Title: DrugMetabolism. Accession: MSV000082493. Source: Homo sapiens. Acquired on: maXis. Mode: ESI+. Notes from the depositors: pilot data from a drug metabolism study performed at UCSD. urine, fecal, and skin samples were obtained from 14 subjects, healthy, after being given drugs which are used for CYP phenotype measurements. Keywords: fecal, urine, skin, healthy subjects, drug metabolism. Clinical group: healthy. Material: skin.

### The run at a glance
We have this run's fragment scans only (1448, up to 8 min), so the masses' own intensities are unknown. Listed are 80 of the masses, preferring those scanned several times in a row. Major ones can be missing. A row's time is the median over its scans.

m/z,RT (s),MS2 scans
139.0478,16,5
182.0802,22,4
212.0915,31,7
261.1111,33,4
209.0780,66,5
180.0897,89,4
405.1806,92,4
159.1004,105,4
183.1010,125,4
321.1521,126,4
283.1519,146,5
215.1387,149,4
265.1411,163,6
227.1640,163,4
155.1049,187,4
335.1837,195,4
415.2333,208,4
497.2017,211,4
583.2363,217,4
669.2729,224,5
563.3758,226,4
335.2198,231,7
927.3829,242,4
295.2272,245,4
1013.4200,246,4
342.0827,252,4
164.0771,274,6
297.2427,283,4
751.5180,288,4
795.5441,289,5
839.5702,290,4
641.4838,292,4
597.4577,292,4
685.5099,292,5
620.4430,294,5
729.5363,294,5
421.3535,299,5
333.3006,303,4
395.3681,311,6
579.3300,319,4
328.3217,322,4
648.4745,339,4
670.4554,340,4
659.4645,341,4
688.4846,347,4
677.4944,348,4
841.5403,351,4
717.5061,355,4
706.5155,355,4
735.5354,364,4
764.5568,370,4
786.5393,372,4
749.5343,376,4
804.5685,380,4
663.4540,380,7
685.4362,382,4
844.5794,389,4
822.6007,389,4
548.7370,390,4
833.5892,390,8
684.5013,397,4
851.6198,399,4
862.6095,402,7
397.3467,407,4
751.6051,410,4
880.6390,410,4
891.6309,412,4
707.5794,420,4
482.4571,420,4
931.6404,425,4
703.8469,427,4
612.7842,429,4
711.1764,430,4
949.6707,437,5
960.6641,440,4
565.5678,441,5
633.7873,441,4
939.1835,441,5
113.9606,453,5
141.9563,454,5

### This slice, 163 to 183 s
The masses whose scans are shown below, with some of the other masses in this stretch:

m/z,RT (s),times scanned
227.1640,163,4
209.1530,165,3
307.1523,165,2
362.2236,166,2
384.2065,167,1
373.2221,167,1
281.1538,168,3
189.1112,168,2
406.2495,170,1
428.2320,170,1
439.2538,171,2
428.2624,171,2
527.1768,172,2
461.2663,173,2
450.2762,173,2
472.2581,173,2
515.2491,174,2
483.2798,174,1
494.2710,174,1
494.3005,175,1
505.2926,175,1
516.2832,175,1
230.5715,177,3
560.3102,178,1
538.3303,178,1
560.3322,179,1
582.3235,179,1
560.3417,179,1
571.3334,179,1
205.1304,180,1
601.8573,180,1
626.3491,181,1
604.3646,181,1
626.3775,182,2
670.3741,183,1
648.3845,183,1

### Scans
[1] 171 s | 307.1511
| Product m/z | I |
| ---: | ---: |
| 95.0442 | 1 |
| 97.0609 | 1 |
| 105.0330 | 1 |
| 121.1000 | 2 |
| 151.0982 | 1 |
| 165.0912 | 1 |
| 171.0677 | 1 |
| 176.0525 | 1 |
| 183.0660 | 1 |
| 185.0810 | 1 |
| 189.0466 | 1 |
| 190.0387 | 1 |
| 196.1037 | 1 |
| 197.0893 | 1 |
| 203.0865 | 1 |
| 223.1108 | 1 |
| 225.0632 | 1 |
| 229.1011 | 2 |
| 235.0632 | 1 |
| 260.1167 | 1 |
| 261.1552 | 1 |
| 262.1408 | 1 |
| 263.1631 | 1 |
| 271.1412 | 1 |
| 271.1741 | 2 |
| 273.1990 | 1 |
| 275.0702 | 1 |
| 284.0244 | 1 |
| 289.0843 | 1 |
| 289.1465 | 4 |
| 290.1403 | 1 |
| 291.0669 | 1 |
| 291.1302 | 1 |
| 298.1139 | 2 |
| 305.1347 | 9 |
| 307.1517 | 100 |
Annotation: Best ion formula, uncertain: C15H24NaO5+. This scan alone may not settle the call.

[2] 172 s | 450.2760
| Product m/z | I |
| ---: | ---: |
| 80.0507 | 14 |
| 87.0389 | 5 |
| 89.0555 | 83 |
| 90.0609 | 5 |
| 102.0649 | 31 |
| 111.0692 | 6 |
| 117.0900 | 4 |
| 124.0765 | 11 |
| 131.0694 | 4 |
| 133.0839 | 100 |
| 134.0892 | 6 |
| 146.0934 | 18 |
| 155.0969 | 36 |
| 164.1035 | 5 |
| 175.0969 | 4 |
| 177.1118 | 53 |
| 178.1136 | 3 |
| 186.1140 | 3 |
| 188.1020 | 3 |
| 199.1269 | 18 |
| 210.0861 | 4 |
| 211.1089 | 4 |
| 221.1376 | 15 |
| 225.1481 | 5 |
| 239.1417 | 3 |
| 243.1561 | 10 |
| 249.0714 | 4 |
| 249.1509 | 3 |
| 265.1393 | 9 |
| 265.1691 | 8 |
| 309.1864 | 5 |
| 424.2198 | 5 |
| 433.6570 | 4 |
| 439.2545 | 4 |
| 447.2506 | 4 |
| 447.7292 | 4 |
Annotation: Small ions: 124.0765 C7H10NO+, 80.0507 C5H6N+.

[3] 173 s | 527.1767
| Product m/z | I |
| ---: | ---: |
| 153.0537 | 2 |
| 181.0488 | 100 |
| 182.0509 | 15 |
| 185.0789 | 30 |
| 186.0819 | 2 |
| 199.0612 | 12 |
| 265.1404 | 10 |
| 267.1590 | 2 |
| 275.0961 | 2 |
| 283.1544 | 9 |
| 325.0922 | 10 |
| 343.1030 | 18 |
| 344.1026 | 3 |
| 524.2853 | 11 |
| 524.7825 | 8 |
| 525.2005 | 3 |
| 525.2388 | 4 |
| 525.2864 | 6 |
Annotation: Tentatively COc1cc(C(=O)OCC2OC(Oc3cc(OC)c(OC)c(OC)c3)C(O)C(O)C2O)cc(OC)c1O or a related isomer (C24H30O13, [M+H]+). Class: Tannins.
Possible structures for C24H30O13 [M+H]+ (probability):
12% COc1cc(C(=O)OCC2OC(Oc3cc(OC)c(OC)c(OC)c3)C(O)C(O)C2O)cc(OC)c1O
4% COc1cc(OC)c(OC2OC(COC(=O)c3cc(OC)c(O)c(OC)c3)C(O)C(O)C2O)c(OC)c1 (in silico)
84% not listed
Peak assignments:
343.1030 C15H19O9+
325.0922 C15H17O8+
283.1544 C15H23O5+
265.1404 C15H21O4+
199.0612 C9H11O5+
185.0789 C9H13O4+
181.0488 C9H9O4+

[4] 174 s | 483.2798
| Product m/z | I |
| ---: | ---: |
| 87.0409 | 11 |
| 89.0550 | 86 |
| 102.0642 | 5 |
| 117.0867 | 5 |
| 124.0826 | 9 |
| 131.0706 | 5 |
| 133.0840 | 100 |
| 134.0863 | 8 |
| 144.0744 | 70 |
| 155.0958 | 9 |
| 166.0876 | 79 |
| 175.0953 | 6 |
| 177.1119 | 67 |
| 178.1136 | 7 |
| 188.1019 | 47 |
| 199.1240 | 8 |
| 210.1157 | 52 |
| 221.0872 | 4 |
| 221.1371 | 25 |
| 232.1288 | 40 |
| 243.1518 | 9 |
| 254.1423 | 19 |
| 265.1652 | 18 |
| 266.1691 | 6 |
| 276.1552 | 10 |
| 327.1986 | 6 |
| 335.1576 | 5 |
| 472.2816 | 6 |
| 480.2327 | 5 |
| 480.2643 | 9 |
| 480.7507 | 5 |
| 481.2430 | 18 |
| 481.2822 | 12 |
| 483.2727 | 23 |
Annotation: Small ions: 144.0744 C5H10N3O2+, 102.0642 C3H8N3O+.

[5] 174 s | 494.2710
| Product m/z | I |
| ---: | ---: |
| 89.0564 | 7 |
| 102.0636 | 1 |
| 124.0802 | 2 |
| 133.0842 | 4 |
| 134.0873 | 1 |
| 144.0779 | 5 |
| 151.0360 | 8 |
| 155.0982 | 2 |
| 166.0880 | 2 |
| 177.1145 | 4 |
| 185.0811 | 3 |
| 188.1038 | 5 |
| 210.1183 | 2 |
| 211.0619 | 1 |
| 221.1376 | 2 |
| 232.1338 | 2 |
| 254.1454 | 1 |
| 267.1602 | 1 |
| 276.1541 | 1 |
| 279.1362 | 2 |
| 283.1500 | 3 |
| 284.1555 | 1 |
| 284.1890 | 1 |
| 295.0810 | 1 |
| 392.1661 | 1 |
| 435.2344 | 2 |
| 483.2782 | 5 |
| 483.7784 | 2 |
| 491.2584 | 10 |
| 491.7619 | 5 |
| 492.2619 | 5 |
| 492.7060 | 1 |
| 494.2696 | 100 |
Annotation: Best ion formula, uncertain: C26H40NO8+. Another ion of the same compound would help confirm this.

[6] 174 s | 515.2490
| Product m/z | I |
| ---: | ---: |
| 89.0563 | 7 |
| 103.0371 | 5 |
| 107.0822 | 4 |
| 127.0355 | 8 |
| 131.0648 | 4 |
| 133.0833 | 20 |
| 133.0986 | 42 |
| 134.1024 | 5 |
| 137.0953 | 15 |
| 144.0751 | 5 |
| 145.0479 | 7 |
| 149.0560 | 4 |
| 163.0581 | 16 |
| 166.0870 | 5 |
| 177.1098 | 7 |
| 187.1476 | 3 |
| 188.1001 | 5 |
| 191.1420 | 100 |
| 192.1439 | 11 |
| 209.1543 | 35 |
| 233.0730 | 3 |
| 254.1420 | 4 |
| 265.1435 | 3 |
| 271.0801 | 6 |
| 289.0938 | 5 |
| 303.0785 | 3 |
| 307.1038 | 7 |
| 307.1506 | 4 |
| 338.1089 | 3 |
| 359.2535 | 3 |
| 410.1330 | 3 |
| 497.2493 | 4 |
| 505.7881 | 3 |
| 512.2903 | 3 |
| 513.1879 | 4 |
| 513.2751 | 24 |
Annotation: C25H39O11+; most likely C25H38O11 as [M+H]+. No structure assigned.
Possible structures for C25H38O11 [M+H]+ (probability):
9% CC1=CC(=O)CC(C)(C)C1C=CC(C)OC1OC(CO)C(O)C(OC(=O)CC(C)(O)CC(=O)O)C1O (in silico)
9% CC1=CC(=O)CC(C)(C)C1C=CC(C)OC1OC(COC(=O)CC(C)(O)CC(=O)O)C(O)C(O)C1O (in silico)
82% not listed
Peak assignments:
307.1506 C17H23O5+
307.1038 C12H19O9+
271.0801 C12H15O7+
209.1543 C13H21O2+
191.1420 C13H19O+
177.1098 C8H17O4+
163.0581 C6H11O5+
145.0479 C6H9O4+
137.0953 C9H13O+
103.0371 C4H7O3+

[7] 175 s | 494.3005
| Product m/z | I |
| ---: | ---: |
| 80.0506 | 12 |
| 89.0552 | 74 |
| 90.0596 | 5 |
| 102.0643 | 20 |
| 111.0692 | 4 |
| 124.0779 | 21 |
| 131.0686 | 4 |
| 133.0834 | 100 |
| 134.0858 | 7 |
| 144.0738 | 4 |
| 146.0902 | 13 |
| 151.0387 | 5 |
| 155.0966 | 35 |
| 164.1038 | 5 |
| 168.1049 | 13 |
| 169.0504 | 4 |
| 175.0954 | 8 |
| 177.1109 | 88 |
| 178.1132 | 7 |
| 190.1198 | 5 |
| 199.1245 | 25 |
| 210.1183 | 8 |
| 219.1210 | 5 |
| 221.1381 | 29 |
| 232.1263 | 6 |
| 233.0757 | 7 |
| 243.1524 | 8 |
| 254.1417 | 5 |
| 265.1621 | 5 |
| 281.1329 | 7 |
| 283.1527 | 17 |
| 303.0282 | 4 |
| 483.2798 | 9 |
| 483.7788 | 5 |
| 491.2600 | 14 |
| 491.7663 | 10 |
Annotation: Small ions: 146.0902 C5H12N3O2+, 102.0643 C3H8N3O+, 80.0506 C5H6N+.

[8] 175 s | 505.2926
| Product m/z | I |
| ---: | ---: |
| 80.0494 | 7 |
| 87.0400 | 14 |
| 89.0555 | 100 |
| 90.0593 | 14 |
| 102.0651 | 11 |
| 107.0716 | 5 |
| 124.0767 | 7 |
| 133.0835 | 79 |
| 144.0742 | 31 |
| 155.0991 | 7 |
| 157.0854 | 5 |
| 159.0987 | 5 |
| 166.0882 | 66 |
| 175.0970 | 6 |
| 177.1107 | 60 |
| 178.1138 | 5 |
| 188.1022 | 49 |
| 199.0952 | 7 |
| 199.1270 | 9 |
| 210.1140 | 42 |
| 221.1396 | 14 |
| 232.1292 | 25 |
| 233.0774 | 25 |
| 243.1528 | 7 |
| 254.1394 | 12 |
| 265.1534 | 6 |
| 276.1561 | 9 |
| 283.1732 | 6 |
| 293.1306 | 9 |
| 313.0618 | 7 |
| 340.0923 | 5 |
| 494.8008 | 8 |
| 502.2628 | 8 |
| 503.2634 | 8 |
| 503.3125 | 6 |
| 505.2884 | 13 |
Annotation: Small ions: 124.0767 C7H10NO+, 80.0494 C5H6N+.

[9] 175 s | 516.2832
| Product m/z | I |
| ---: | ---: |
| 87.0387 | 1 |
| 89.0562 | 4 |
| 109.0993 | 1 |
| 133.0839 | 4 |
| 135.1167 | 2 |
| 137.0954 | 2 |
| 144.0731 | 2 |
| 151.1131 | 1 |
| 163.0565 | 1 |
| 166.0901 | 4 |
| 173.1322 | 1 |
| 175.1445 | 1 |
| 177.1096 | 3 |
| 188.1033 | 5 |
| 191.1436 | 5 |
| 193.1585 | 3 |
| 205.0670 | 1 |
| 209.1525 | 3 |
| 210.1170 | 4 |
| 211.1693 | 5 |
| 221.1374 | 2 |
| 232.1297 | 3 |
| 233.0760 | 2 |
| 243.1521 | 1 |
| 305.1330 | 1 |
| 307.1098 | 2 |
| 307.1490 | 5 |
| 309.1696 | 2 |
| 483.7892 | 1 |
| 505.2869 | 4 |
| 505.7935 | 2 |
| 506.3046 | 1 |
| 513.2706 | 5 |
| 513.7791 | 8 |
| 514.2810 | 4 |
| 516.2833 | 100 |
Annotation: Small ions: 173.1322 C13H17+, 135.1167 C10H15+.

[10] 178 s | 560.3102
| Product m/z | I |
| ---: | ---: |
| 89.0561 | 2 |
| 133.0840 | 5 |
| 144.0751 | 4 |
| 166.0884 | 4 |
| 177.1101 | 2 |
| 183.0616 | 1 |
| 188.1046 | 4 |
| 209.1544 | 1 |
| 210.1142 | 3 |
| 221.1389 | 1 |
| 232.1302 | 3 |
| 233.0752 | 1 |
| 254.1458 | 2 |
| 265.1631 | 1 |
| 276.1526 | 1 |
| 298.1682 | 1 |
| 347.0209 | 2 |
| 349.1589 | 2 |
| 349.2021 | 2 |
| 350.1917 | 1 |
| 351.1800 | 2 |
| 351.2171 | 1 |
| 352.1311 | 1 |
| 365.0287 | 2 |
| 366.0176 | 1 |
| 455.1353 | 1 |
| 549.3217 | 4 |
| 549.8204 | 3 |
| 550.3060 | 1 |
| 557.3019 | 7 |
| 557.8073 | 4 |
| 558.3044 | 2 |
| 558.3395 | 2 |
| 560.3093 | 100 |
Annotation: Best ion formula, uncertain: C27H46NO11+. This scan alone may not settle the call.

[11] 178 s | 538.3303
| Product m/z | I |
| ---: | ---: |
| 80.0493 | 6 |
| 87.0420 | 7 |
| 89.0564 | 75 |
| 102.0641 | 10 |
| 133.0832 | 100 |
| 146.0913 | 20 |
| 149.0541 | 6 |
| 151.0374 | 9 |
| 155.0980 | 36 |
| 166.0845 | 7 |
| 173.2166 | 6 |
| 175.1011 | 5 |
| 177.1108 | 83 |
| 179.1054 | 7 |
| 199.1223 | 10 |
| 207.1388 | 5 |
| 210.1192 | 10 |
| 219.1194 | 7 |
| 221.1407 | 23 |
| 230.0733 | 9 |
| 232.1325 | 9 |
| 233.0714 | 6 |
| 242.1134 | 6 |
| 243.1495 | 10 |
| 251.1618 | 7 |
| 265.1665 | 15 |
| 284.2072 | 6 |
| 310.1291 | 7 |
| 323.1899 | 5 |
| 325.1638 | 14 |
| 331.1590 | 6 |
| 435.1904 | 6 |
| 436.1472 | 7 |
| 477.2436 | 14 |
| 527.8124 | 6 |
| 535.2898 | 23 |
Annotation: Small ions: 102.0641 C3H8N3O+, 87.0420 C4H7O2+, 80.0493 C5H6N+.

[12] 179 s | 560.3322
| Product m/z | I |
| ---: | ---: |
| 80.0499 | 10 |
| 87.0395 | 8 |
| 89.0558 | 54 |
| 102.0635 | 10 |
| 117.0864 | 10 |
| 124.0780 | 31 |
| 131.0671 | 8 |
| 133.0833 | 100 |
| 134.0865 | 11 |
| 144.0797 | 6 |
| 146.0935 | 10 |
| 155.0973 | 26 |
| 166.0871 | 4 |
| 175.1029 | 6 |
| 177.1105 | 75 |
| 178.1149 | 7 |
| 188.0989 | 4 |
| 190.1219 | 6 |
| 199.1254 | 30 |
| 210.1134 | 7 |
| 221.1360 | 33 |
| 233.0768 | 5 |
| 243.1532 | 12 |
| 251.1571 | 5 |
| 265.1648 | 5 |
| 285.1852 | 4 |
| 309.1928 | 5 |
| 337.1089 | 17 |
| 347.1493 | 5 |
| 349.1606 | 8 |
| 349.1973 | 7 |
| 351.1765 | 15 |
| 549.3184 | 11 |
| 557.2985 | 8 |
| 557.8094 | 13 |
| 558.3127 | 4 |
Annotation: Best ion formula, uncertain: C24H50NO13+. This spectrum alone may not be enough to confirm it.

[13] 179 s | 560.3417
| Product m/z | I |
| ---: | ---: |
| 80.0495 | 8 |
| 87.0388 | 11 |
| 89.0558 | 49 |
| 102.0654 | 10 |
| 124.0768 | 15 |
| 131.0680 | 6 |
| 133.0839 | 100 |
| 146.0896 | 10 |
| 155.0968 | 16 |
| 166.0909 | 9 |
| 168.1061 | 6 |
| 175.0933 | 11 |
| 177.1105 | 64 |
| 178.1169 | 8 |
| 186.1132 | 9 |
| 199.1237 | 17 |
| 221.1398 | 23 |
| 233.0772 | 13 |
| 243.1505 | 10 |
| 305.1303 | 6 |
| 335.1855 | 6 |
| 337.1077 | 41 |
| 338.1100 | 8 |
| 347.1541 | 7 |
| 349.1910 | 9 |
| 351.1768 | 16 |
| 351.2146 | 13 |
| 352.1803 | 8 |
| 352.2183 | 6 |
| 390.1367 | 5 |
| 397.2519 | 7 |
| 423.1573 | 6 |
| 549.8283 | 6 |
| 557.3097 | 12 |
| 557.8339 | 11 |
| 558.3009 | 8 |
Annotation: Small ions: 124.0768 C7H10NO+, 80.0495 C5H6N+.

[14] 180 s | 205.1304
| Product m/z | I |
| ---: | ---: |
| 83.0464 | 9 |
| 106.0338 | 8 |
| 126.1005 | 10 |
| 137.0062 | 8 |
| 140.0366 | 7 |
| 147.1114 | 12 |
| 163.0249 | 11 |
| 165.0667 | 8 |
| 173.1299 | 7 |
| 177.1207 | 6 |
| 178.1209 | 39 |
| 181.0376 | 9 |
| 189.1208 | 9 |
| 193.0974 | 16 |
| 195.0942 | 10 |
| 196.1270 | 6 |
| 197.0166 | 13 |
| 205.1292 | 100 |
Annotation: The ion is C10H18N2NaO+. This scan alone may not settle the call.

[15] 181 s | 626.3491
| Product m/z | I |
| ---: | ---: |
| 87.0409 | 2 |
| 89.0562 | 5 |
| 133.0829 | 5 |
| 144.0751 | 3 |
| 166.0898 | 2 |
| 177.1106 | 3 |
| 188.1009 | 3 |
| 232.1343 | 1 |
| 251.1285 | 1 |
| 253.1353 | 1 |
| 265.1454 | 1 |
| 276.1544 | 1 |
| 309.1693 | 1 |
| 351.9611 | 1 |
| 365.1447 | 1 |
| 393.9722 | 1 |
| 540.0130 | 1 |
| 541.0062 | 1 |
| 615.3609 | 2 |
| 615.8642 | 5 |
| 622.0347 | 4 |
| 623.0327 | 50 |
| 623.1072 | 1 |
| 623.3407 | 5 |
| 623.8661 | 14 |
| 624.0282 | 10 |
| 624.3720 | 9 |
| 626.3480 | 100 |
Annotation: Best ion formula, uncertain: C32H52NO11+. This scan alone may not settle the call.

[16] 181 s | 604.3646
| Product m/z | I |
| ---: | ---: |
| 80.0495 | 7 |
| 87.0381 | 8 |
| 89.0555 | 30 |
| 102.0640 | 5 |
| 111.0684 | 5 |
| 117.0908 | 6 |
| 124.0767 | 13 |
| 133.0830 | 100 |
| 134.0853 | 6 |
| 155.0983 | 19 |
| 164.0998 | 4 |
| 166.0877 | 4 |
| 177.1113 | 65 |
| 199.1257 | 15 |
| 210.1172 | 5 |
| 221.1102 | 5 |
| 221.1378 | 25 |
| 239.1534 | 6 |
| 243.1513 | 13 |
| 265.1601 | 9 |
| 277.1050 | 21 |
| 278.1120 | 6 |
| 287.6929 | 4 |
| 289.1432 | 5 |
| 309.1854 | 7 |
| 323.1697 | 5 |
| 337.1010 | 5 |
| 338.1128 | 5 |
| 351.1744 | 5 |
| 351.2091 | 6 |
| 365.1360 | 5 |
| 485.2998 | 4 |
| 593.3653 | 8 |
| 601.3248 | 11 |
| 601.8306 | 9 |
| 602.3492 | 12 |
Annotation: Small ions: 124.0767 C7H10NO+, 80.0495 C5H6N+.

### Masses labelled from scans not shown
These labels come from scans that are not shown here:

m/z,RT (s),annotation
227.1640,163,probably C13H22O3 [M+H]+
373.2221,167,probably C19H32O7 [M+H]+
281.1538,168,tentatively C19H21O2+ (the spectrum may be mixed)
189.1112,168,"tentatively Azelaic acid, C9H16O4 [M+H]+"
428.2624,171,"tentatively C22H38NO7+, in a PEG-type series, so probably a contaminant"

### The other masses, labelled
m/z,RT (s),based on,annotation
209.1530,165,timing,probably [M+H-H2O]+ of the molecule that gives 227.1640 (C13H22O3)
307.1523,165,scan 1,tentatively C15H24NaO5+
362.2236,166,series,"probably an ethoxylated polymer, one of a series with steps of C2H4O"
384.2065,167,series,"probably an ethoxylated polymer, one of a series with steps of C2H4O"
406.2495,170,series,"probably an ethoxylated polymer, one of a series with steps of C2H4O"
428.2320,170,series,"probably an ethoxylated polymer, one of a series with steps of C2H4O"
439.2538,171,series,"probably an ethoxylated polymer, one of a series with steps of C2H4O"
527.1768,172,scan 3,"tentatively COc1cc(C(=O)OCC2OC(Oc3cc(OC)c(OC)c(OC)c3)C(O)C(O)C2O)cc(OC)c1O or an isomer, C24H30O13 [M+H]+"
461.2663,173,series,"probably an ethoxylated polymer, one of a series with steps of C2H4O"
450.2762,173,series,"probably an ethoxylated polymer, one of a series with steps of C2H4O"
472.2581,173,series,"probably an ethoxylated polymer, one of a series with steps of C2H4O"
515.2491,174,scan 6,probably C25H38O11 [M+H]+
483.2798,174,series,"probably an ethoxylated polymer, one of a series with steps of C2H4O"
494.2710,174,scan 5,"tentatively C26H40NO8+, in a PEG-type series, so probably a contaminant"
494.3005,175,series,"probably an ethoxylated polymer, one of a series with steps of C2H4O"
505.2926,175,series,"probably an ethoxylated polymer, one of a series with steps of C2H4O"
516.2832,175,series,"probably an ethoxylated polymer, one of a series with steps of C2H4O"
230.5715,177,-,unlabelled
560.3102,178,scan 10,"tentatively C27H46NO11+, in a PEG-type series, so probably a contaminant"
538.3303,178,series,"probably an ethoxylated polymer, one of a series with steps of C2H4O"
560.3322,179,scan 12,tentatively C24H50NO13+
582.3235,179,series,"probably an ethoxylated polymer, one of a series with steps of C2H4O"
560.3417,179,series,"probably an ethoxylated polymer, one of a series with steps of C2H4O"
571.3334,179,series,"probably an ethoxylated polymer, one of a series with steps of C2H4O"
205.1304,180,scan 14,probably C10H18N2NaO+
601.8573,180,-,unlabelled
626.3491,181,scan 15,"tentatively C32H52NO11+, in a PEG-type series, so probably a contaminant"
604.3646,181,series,"probably an ethoxylated polymer, one of a series with steps of C2H4O"
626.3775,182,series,"probably an ethoxylated polymer, one of a series with steps of C2H4O"
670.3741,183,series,"probably an ethoxylated polymer, one of a series with steps of C2H4O"
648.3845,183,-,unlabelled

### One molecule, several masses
- At 163 s, 2 masses probably come from one molecule, C13H22O3: 227.1640 [M+H]+ and 209.1530 [M+H-H2O]+.